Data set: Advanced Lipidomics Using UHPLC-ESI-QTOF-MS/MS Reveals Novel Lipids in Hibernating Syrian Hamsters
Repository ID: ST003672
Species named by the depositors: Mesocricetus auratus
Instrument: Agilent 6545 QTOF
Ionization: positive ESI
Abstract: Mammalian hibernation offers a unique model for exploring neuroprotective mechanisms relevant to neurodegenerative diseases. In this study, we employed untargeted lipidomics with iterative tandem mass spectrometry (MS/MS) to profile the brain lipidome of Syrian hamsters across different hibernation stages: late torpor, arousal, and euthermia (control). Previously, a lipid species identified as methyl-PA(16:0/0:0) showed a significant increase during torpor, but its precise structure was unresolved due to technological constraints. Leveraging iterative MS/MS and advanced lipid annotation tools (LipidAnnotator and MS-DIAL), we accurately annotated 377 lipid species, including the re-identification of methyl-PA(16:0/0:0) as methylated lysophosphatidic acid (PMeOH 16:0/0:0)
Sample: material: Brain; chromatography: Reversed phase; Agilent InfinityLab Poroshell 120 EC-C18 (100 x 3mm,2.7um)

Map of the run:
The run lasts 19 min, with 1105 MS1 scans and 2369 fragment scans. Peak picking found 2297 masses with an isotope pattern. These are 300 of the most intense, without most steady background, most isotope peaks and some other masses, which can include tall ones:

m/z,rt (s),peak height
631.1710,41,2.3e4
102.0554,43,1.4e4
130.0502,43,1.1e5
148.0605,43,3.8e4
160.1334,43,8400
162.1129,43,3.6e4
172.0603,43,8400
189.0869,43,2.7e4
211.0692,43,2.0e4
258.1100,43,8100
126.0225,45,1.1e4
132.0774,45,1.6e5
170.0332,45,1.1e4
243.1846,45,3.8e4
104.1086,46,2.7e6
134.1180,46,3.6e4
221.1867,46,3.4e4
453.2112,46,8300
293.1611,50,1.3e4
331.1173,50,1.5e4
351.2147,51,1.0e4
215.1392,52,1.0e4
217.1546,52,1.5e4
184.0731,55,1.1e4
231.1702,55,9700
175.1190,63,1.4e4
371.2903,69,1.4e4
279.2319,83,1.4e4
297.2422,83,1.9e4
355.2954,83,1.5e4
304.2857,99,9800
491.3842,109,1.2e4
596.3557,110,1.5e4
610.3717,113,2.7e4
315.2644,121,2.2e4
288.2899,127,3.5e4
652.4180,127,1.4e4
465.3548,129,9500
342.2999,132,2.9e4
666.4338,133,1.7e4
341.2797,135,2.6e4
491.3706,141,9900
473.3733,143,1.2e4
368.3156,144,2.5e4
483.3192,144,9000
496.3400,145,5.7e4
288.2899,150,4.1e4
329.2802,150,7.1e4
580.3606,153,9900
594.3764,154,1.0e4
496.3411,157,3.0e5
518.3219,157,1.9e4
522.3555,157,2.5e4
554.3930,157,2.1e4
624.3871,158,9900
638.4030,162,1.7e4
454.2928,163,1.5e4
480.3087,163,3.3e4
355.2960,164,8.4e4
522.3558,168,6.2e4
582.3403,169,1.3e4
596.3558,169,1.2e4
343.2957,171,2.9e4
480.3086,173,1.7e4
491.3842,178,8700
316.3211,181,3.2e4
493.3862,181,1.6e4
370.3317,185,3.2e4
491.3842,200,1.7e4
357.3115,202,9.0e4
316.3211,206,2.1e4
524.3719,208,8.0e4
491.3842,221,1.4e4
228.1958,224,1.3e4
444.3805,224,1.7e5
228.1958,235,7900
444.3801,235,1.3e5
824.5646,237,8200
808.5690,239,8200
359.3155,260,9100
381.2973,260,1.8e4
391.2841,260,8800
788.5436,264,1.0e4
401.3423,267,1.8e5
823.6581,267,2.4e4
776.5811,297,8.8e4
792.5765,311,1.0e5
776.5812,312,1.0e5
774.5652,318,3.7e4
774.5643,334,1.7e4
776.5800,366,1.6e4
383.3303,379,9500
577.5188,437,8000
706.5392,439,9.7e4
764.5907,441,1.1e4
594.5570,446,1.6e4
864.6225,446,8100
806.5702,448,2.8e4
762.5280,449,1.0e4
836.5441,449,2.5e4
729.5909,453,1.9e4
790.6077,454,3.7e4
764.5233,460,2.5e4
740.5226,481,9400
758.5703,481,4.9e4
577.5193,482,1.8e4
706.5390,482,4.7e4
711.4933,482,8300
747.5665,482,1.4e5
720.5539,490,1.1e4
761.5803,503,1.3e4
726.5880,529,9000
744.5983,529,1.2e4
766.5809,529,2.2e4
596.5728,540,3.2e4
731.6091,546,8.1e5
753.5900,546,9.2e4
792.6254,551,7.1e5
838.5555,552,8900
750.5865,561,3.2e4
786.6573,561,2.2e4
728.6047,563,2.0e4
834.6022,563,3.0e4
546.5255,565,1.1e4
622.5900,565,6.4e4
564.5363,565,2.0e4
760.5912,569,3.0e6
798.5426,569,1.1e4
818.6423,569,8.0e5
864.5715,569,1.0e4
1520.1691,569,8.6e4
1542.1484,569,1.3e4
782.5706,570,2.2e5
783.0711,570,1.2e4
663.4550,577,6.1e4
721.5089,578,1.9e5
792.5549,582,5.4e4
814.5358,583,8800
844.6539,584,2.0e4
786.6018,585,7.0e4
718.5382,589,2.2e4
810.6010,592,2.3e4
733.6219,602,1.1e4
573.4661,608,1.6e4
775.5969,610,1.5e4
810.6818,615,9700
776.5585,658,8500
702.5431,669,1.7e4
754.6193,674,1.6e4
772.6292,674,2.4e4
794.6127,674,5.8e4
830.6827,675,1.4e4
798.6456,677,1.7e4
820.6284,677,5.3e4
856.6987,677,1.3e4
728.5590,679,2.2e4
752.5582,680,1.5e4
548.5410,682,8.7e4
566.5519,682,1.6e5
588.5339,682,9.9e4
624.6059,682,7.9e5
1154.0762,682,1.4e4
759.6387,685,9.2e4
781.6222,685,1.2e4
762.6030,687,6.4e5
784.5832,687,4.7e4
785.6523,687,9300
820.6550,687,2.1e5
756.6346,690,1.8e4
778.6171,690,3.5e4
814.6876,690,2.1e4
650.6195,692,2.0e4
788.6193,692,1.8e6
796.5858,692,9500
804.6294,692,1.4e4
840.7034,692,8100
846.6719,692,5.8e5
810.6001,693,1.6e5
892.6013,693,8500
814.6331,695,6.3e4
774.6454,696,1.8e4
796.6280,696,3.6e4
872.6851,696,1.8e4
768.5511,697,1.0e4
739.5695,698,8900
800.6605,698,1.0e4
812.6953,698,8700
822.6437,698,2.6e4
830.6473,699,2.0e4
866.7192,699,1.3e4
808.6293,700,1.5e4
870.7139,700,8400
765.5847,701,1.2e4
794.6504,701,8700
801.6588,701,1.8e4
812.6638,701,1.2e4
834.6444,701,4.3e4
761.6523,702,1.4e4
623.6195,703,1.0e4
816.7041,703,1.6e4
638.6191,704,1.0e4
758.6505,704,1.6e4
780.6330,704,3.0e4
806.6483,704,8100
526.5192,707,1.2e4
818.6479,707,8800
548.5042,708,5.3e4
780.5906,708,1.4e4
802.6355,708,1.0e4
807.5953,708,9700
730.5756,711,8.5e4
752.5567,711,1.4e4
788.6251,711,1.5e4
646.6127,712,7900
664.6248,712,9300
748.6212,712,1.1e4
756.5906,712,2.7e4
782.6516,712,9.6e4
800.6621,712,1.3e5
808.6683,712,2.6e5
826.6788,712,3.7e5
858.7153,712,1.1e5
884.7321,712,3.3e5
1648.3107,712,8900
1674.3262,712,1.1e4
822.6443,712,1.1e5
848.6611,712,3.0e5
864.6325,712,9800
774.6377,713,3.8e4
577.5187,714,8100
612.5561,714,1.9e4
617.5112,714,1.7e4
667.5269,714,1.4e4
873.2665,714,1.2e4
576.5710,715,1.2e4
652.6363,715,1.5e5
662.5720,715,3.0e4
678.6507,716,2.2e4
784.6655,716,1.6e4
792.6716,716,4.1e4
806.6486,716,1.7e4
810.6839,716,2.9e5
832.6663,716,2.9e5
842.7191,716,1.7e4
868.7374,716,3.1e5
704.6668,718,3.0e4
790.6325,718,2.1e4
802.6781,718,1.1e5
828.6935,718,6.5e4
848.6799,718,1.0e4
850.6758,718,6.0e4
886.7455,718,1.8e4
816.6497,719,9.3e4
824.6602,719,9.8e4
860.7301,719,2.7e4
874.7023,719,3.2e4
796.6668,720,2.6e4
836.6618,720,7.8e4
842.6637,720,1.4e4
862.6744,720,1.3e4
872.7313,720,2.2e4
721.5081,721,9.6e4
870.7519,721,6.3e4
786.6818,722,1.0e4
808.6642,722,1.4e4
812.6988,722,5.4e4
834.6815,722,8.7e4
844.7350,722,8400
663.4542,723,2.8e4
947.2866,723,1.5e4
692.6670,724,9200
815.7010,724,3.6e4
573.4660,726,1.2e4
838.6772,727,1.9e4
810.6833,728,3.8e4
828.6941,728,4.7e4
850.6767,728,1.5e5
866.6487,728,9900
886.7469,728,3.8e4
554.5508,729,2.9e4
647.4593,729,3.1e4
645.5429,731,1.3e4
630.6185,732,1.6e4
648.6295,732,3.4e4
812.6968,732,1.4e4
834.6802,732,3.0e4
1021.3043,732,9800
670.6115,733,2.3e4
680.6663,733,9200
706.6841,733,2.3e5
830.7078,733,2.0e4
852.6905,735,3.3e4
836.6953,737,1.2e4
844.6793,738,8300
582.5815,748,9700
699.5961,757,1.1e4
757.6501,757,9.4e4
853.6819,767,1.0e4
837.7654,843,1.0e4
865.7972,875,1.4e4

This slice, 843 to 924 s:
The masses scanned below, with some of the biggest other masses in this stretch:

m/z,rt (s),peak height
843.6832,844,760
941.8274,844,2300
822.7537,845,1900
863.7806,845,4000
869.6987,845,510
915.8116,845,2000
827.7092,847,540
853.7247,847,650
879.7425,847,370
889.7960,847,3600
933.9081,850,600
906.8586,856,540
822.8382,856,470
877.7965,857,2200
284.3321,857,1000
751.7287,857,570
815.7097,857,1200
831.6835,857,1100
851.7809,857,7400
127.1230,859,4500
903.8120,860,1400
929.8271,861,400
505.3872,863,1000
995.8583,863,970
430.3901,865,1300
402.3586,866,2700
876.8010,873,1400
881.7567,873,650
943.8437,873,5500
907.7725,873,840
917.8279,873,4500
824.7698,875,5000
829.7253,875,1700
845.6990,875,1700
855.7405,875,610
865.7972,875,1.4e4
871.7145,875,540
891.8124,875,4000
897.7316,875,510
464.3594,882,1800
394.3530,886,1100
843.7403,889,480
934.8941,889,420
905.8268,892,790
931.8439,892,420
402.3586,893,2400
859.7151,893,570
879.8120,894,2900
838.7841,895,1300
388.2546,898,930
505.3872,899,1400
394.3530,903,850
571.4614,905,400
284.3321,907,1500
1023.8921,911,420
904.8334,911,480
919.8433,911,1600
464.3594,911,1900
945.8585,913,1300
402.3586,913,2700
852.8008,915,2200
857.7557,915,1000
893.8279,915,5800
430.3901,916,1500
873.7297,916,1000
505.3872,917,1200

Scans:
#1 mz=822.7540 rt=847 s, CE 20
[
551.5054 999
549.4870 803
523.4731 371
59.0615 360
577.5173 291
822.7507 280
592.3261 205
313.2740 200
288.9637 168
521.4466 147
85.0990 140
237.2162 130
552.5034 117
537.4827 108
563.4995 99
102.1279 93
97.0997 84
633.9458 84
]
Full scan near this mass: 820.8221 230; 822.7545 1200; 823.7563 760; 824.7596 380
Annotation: [M+NH4]+ of TG 48:1, C51H96O6 (rule-based lipid annotation). Sum composition; the individual chains are not resolved.
Peak formulas, by exact mass: 102.1279 C6H16N+; 313.2740 C19H37O3+; 523.4731 C33H63O4+; 549.4870 C35H65O4+; 577.5173 C37H69O4+; 822.7507 C51H100NO6+ (precursor)

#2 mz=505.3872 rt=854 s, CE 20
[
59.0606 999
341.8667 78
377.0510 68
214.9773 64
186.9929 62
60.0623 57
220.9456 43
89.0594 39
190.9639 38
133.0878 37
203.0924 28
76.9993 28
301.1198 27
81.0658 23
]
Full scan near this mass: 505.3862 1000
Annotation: Ion formula probably C26H53N2O7+. This ion alone may not settle the call. Confidence 0.87.
Peak formulas, by exact mass: 59.0606 C2H7N2+

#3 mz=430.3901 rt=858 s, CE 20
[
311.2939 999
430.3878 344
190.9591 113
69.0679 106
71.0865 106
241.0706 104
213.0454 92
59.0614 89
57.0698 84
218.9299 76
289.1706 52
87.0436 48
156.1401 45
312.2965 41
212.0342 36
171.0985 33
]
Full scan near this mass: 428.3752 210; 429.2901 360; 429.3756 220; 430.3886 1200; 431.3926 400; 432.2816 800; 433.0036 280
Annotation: Low-mass fragments fit 57.0698 C4H9+. Ranked ion formulas (unconfirmed): C25H52NO4+, score 0.39. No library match.

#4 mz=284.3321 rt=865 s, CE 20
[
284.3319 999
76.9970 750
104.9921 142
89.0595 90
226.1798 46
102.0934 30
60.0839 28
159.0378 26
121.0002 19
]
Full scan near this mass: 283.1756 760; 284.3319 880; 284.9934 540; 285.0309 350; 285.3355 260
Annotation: Ion formula probably C19H42N+. A better scan would help confirm this. The spectrum may be mixed.

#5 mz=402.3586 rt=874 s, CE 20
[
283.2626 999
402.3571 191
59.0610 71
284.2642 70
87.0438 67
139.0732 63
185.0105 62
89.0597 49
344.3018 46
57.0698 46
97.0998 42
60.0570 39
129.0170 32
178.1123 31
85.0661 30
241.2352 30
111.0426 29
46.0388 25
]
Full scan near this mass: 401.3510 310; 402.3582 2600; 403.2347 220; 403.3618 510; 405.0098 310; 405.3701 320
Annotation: Ion formula probably C23H48NO4+. This spectrum alone may not be enough to confirm it. Confidence 0.69.
Peak formulas, by exact mass: 57.0698 C4H9+; 87.0438 C4H7O2+; 283.2626 C18H35O2+; 402.3571 C23H48NO4+ (precursor)
Structure candidates for C23H48NO4 [M]+, most likely first: 0.43 2-hexadecanoyloxyethyl-bis(2-hydroxyethyl)-methylazanium, CCCCCCCCCCCCCCCC(=O)OCC[N+](C)(CCO)CCO; 0.57 something else

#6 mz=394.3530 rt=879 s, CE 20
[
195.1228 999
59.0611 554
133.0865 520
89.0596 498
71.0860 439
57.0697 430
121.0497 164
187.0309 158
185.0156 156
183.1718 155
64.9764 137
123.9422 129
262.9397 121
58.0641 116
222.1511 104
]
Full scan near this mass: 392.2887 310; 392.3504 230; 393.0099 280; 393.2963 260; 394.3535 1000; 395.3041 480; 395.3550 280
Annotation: Likely formula C21H44O5 ([M+NH4]+, ion C21H48NO5+). Confidence 0.91.
Peak formulas, by exact mass: 57.0697 C4H9+; 71.0860 C5H11+; 121.0497 C4H9O4+; 195.1228 C8H19O5+
Structure candidates for C21H44O5 [M+NH4]+, most likely first: 0.15 2-[2-[2-(2-tridecoxyethoxy)ethoxy]ethoxy]ethanol, CCCCCCCCCCCCCOCCOCCOCCOCCO; 0.03 CCCCCCCCCCCC(C)OCCOCCOCCOCCO (in silico); 0.82 something else

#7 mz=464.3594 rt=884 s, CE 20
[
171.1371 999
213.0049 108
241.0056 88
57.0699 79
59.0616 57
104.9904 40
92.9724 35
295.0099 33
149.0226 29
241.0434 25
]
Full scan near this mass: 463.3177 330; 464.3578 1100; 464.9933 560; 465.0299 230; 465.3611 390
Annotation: [M+NH4]+ of C24H46O7; best candidate, uncertain: Tetraethylene glycol di(2-ethylhexanoate), CCCCC(CC)C(=O)OCCOCCOCCOCCOC(=O)C(CC)CCCC. Confidence 0.65.
Peak formulas, by exact mass: 57.0699 C4H9+; 171.1371 C10H19O2+
Structure candidates for C24H46O7 [M+NH4]+, most likely first: 0.65 Tetraethylene glycol di(2-ethylhexanoate), CCCCC(CC)C(=O)OCCOCCOCCOCCOC(=O)C(CC)CCCC; 0.04 2-[2-[2-(2-octanoyloxyethoxy)ethoxy]ethoxy]ethyl octanoate, CCCCCCCC(=O)OCCOCCOCCOCCOC(=O)CCCCCCC; 0.03 CCCCCCCC(=O)OCCOCCOCCOCCOC(=O)C(CC)CCCC; 0.28 something else

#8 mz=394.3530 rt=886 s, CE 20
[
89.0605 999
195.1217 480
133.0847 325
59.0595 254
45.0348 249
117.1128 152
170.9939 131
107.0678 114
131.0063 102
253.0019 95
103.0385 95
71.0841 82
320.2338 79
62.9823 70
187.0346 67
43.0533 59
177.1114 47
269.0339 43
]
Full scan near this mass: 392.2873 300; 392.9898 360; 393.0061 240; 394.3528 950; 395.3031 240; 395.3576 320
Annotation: Likely formula C21H44O5 ([M+NH4]+, ion C21H48NO5+). A better scan would help confirm this. Confidence 0.90.
Peak formulas, by exact mass: 43.0533 C3H7+; 103.0385 C4H7O3+; 195.1217 C8H19O5+
Structure candidates for C21H44O5 [M+NH4]+, most likely first: 0.25 2-[2-[2-(2-tridecoxyethoxy)ethoxy]ethoxy]ethanol, CCCCCCCCCCCCCOCCOCCOCCOCCO; 0.03 CCCCCCCCCCCC(C)OCCOCCOCCOCCO (in silico); 0.72 something else

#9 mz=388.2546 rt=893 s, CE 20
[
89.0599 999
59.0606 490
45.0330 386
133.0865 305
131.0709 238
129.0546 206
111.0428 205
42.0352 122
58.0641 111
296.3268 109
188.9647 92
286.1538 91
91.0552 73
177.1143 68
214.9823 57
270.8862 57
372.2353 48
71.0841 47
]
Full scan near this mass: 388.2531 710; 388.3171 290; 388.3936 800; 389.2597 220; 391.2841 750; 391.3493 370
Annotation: Likely Octaethylene glycol, OCCOCCOCCOCCOCCOCCOCCOCCO (C16H34O9, [M+NH4]+). Confidence 0.81. Likely class: Organooxygen compounds. A better scan would help confirm this. The spectrum may be mixed.
Peak formulas, by exact mass: 45.0330 C2H5O+; 89.0599 C4H9O2+; 129.0546 C6H9O3+; 131.0709 C6H11O3+; 133.0865 C6H13O3+
Structure candidates for C16H34O9 [M+NH4]+, most likely first: 0.81 Octaethylene glycol, OCCOCCOCCOCCOCCOCCOCCOCCO; 0.19 something else

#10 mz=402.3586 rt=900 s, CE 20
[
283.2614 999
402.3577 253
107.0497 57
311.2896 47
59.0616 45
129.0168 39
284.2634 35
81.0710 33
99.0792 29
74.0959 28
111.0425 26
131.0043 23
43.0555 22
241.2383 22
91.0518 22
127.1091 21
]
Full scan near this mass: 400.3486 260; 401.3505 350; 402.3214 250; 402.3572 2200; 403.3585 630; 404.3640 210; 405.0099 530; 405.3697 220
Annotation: Ion formula probably C23H48NO4+. This spectrum alone may not be enough to confirm it.

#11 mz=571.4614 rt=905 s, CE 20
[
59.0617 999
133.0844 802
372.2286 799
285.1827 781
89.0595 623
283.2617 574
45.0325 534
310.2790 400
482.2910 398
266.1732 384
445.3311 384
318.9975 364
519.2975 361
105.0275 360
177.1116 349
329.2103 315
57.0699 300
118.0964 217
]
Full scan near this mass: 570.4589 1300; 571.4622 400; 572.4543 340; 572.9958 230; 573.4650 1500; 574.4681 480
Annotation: Low-mass fragments fit 89.0595 C4H9O2+, 57.0699 C4H9+. No formula scored well. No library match.

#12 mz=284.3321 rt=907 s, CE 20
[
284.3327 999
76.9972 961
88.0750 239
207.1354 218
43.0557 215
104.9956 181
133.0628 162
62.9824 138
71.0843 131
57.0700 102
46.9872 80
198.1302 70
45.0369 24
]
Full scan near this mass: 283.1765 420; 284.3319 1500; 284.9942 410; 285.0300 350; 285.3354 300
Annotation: Low-mass fragments fit 57.0700 C4H9+. No formula scored well. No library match.

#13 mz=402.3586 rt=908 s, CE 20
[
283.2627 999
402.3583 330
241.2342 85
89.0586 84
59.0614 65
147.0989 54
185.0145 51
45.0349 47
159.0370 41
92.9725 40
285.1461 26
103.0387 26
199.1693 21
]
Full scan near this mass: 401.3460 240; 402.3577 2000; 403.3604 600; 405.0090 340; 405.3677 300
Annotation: [M]+ of C23H48NO4; a weak lead is 2-hexadecanoyloxyethyl-bis(2-hydroxyethyl)-methylazanium, CCCCCCCCCCCCCCCC(=O)OCC[N+](C)(CCO)CCO or something close to it. A better scan would help confirm this. Confidence 0.64.
Peak formulas, by exact mass: 283.2627 C18H35O2+; 402.3583 C23H48NO4+ (precursor)

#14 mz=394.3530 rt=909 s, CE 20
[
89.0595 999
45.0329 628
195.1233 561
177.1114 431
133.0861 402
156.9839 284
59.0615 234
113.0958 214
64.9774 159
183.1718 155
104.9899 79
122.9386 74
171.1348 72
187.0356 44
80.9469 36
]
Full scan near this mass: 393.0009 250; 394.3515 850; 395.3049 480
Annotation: Low-mass fragments fit 133.0861 C6H13O3+, 113.0958 C7H13O+, 89.0595 C4H9O2+, 45.0329 C2H5O+. No formula scored well. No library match.

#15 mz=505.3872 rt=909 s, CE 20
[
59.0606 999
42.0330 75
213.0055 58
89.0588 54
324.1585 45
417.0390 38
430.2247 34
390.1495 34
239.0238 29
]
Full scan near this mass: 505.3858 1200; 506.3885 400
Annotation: Ion formula probably C26H53N2O7+. This ion alone may not settle the call. Confidence 0.68.
Peak formulas, by exact mass: 42.0330 C2H4N+; 59.0606 C2H7N2+

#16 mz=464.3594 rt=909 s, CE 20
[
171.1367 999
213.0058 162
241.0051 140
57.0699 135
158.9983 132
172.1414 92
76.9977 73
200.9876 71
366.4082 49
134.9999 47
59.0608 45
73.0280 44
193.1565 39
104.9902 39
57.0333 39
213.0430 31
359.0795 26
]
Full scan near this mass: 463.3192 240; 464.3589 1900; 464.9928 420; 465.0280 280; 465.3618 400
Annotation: Ion formula probably C24H50NO7+. This spectrum alone may not be enough to confirm it.

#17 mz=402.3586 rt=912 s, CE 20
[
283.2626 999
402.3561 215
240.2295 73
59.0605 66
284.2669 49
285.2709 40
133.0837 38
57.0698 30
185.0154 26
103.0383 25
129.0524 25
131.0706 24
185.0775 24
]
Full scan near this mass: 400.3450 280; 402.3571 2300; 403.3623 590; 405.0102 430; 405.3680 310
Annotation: [M]+ of C23H48NO4; a weak lead is 2-hexadecanoyloxyethyl-bis(2-hydroxyethyl)-methylazanium, CCCCCCCCCCCCCCCC(=O)OCC[N+](C)(CCO)CCO or something close to it. A better scan would help confirm this. Confidence 0.64.
Peak formulas, by exact mass: 283.2626 C18H35O2+; 402.3561 C23H48NO4+ (precursor)

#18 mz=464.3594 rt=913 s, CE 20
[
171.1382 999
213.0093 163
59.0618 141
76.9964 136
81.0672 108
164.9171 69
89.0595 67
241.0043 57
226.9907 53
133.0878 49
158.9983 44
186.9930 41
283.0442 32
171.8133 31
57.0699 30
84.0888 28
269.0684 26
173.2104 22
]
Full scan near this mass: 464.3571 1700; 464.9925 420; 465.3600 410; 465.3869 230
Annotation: [M+NH4]+ of C24H46O7; best candidate, uncertain: Tetraethylene glycol di(2-ethylhexanoate), CCCCC(CC)C(=O)OCCOCCOCCOCCOC(=O)C(CC)CCCC. Confidence 0.64.
Peak formulas, by exact mass: 171.1382 C10H19O2+
Structure candidates for C24H46O7 [M+NH4]+, most likely first: 0.64 Tetraethylene glycol di(2-ethylhexanoate), CCCCC(CC)C(=O)OCCOCCOCCOCCOC(=O)C(CC)CCCC; 0.04 2-[2-[2-(2-octanoyloxyethoxy)ethoxy]ethoxy]ethyl octanoate, CCCCCCCC(=O)OCCOCCOCCOCCOC(=O)CCCCCCC; 0.03 CCCCCCCC(=O)OCCOCCOCCOCCOC(=O)C(CC)CCCC; 0.29 something else

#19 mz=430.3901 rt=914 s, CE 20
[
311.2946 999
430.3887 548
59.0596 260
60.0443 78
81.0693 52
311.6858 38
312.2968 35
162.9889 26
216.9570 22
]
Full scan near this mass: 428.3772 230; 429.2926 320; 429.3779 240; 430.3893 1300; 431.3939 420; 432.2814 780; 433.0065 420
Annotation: Ranked ion formulas (unconfirmed): C25H52NO4+, score 0.82. If C25H52NO4+: fragment formulas: 311.2946 C20H39O2+, 81.0693 C6H9+, 60.0443 C2H6NO+. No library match.

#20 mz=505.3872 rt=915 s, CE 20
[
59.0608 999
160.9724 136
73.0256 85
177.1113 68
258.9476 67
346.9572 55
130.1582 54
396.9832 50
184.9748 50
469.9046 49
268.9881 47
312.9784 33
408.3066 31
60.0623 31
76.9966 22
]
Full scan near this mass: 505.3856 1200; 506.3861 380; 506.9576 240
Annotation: Ion formula probably C26H53N2O7+. This ion alone may not settle the call. Confidence 0.78.
Peak formulas, by exact mass: 59.0608 C2H7N2+; 130.1582 C8H20N+; 160.9724 C4HO7+

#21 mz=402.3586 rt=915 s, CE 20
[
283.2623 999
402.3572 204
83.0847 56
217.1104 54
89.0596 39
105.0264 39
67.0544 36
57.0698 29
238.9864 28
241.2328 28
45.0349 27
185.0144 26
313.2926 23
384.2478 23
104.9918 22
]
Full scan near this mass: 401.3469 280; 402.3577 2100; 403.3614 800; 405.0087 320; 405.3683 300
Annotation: [M]+ of C23H48NO4; a weak lead is 2-hexadecanoyloxyethyl-bis(2-hydroxyethyl)-methylazanium, CCCCCCCCCCCCCCCC(=O)OCC[N+](C)(CCO)CCO or something close to it. Confidence 0.50.
Peak formulas, by exact mass: 83.0847 C6H11+; 283.2623 C18H35O2+; 402.3572 C23H48NO4+ (precursor)
Structure candidates, most likely first: 0.47 2-hexadecanoyloxyethyl-bis(2-hydroxyethyl)-methylazanium, CCCCCCCCCCCCCCCC(=O)OCC[N+](C)(CCO)CCO as [M]+; 0.05 2-[2-[2-(methylamino)ethoxy]ethoxy]ethyl hexadecanoate, CCCCCCCCCCCCCCCC(=O)OCCOCCOCCNC as [M+H]+; 0.48 something else

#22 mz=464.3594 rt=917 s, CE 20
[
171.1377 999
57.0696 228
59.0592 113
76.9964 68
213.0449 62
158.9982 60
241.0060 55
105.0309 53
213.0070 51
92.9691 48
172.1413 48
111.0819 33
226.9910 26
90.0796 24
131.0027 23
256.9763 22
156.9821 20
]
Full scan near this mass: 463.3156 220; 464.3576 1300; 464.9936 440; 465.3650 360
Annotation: [M+NH4]+ of C24H46O7; best candidate, uncertain: Tetraethylene glycol di(2-ethylhexanoate), CCCCC(CC)C(=O)OCCOCCOCCOCCOC(=O)C(CC)CCCC. Confidence 0.65.
Peak formulas, by exact mass: 57.0696 C4H9+; 171.1377 C10H19O2+
Structure candidates for C24H46O7 [M+NH4]+, most likely first: 0.65 Tetraethylene glycol di(2-ethylhexanoate), CCCCC(CC)C(=O)OCCOCCOCCOCCOC(=O)C(CC)CCCC; 0.04 2-[2-[2-(2-octanoyloxyethoxy)ethoxy]ethoxy]ethyl octanoate, CCCCCCCC(=O)OCCOCCOCCOCCOC(=O)CCCCCCC; 0.03 CCCCCCCC(=O)OCCOCCOCCOCCOC(=O)C(CC)CCCC; 0.28 something else

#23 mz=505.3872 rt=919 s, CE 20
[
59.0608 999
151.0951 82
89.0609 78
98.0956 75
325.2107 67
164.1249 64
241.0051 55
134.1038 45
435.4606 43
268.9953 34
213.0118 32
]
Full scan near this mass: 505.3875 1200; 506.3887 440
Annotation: Ion formula probably C26H53N2O7+. This ion alone may not settle the call. Confidence 0.80.
Peak formulas, by exact mass: 59.0608 C2H7N2+; 98.0956 C6H12N+

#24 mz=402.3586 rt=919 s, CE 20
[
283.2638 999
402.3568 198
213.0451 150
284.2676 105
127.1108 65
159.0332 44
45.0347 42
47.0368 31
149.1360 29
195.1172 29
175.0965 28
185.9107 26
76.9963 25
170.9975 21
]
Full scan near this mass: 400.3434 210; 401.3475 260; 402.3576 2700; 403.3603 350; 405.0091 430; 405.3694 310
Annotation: [M]+ of C23H48NO4; a weak lead is 2-hexadecanoyloxyethyl-bis(2-hydroxyethyl)-methylazanium, CCCCCCCCCCCCCCCC(=O)OCC[N+](C)(CCO)CCO or something close to it. A better scan would help confirm this. Confidence 0.64.
Peak formulas, by exact mass: 127.1108 C8H15O+; 283.2638 C18H35O2+; 402.3568 C23H48NO4+ (precursor)

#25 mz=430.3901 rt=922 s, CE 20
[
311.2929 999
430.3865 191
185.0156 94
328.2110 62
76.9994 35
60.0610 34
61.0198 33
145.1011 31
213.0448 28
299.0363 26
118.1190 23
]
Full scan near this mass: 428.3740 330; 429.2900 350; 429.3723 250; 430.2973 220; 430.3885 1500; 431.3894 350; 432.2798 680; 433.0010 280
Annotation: Ion formula probably C25H52NO4+.

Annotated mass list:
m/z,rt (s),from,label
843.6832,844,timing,probably [M+K]+ of the molecule that gives 822.7537 (TG 48:1)
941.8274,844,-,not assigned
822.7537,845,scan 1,"TG 48:1, C51H96O6 [M+NH4]+"
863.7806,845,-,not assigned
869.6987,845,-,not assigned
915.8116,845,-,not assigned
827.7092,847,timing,probably [M+Na]+ of the molecule that gives 822.7537 (TG 48:1)
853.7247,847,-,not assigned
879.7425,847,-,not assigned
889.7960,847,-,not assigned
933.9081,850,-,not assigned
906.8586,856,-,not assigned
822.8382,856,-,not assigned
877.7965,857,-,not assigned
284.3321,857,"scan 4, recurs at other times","tentatively C19H42N+ (the spectrum may be mixed) (perhaps background, or a peak's tail)"
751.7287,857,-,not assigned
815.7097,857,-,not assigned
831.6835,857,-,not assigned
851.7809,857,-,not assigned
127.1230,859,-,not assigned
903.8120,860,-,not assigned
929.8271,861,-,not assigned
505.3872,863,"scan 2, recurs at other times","tentatively C26H53N2O7+ (perhaps background, or a peak's tail)"
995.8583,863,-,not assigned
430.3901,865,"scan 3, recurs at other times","not assigned (perhaps background, or a peak's tail)"
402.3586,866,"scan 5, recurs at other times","tentatively C23H48NO4+ (perhaps background, or a peak's tail)"
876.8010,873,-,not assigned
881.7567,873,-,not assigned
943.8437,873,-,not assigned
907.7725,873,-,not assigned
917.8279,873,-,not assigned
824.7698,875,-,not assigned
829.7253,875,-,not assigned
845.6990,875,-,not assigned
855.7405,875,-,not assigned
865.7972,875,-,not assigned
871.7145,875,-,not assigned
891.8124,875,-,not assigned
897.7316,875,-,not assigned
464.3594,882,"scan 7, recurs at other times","tentatively Tetraethylene glycol di(2-ethylhexanoate), C24H46O7 [M+NH4]+, usually a lab contaminant (perhaps background, or a peak's tail)"
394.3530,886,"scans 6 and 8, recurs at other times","probably C21H44O5 [M+NH4]+ (perhaps background, or a peak's tail)"
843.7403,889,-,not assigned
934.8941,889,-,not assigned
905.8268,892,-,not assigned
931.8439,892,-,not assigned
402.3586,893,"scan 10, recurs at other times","tentatively C23H48NO4+ (perhaps background, or a peak's tail)"
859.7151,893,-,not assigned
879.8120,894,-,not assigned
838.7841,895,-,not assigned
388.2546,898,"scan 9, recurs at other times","likely Octaethylene glycol, C16H34O9 [M+NH4]+ (the spectrum may be mixed), usually a lab contaminant (perhaps background, or a peak's tail)"
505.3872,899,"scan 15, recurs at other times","tentatively C26H53N2O7+ (perhaps background, or a peak's tail)"
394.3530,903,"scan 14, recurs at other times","not assigned (perhaps background, or a peak's tail)"
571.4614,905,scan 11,not assigned
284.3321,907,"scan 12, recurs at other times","not assigned (perhaps background, or a peak's tail)"
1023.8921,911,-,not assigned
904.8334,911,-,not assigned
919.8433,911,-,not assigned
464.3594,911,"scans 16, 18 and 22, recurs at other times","tentatively Tetraethylene glycol di(2-ethylhexanoate), C24H46O7 [M+NH4]+, usually a lab contaminant (perhaps background, or a peak's tail)"
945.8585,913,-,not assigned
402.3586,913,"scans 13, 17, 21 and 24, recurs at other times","tentatively 2-hexadecanoyloxyethyl-bis(2-hydroxyethyl)-methylazanium or an isomer, C23H48NO4 [M]+, usually a lab contaminant (perhaps background, or a peak's tail)"
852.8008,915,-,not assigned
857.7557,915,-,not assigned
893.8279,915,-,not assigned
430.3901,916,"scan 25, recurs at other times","tentatively C25H52NO4+ (perhaps background, or a peak's tail)"
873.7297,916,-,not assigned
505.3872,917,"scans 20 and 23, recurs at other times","tentatively C26H53N2O7+ (perhaps background, or a peak's tail)"

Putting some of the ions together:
- At 845 s, 3 masses probably come from one molecule, TG 48:1 (C51H96O6): 822.7537 [M+NH4]+, 827.7092 [M+Na]+ and 843.6832 [M+K]+.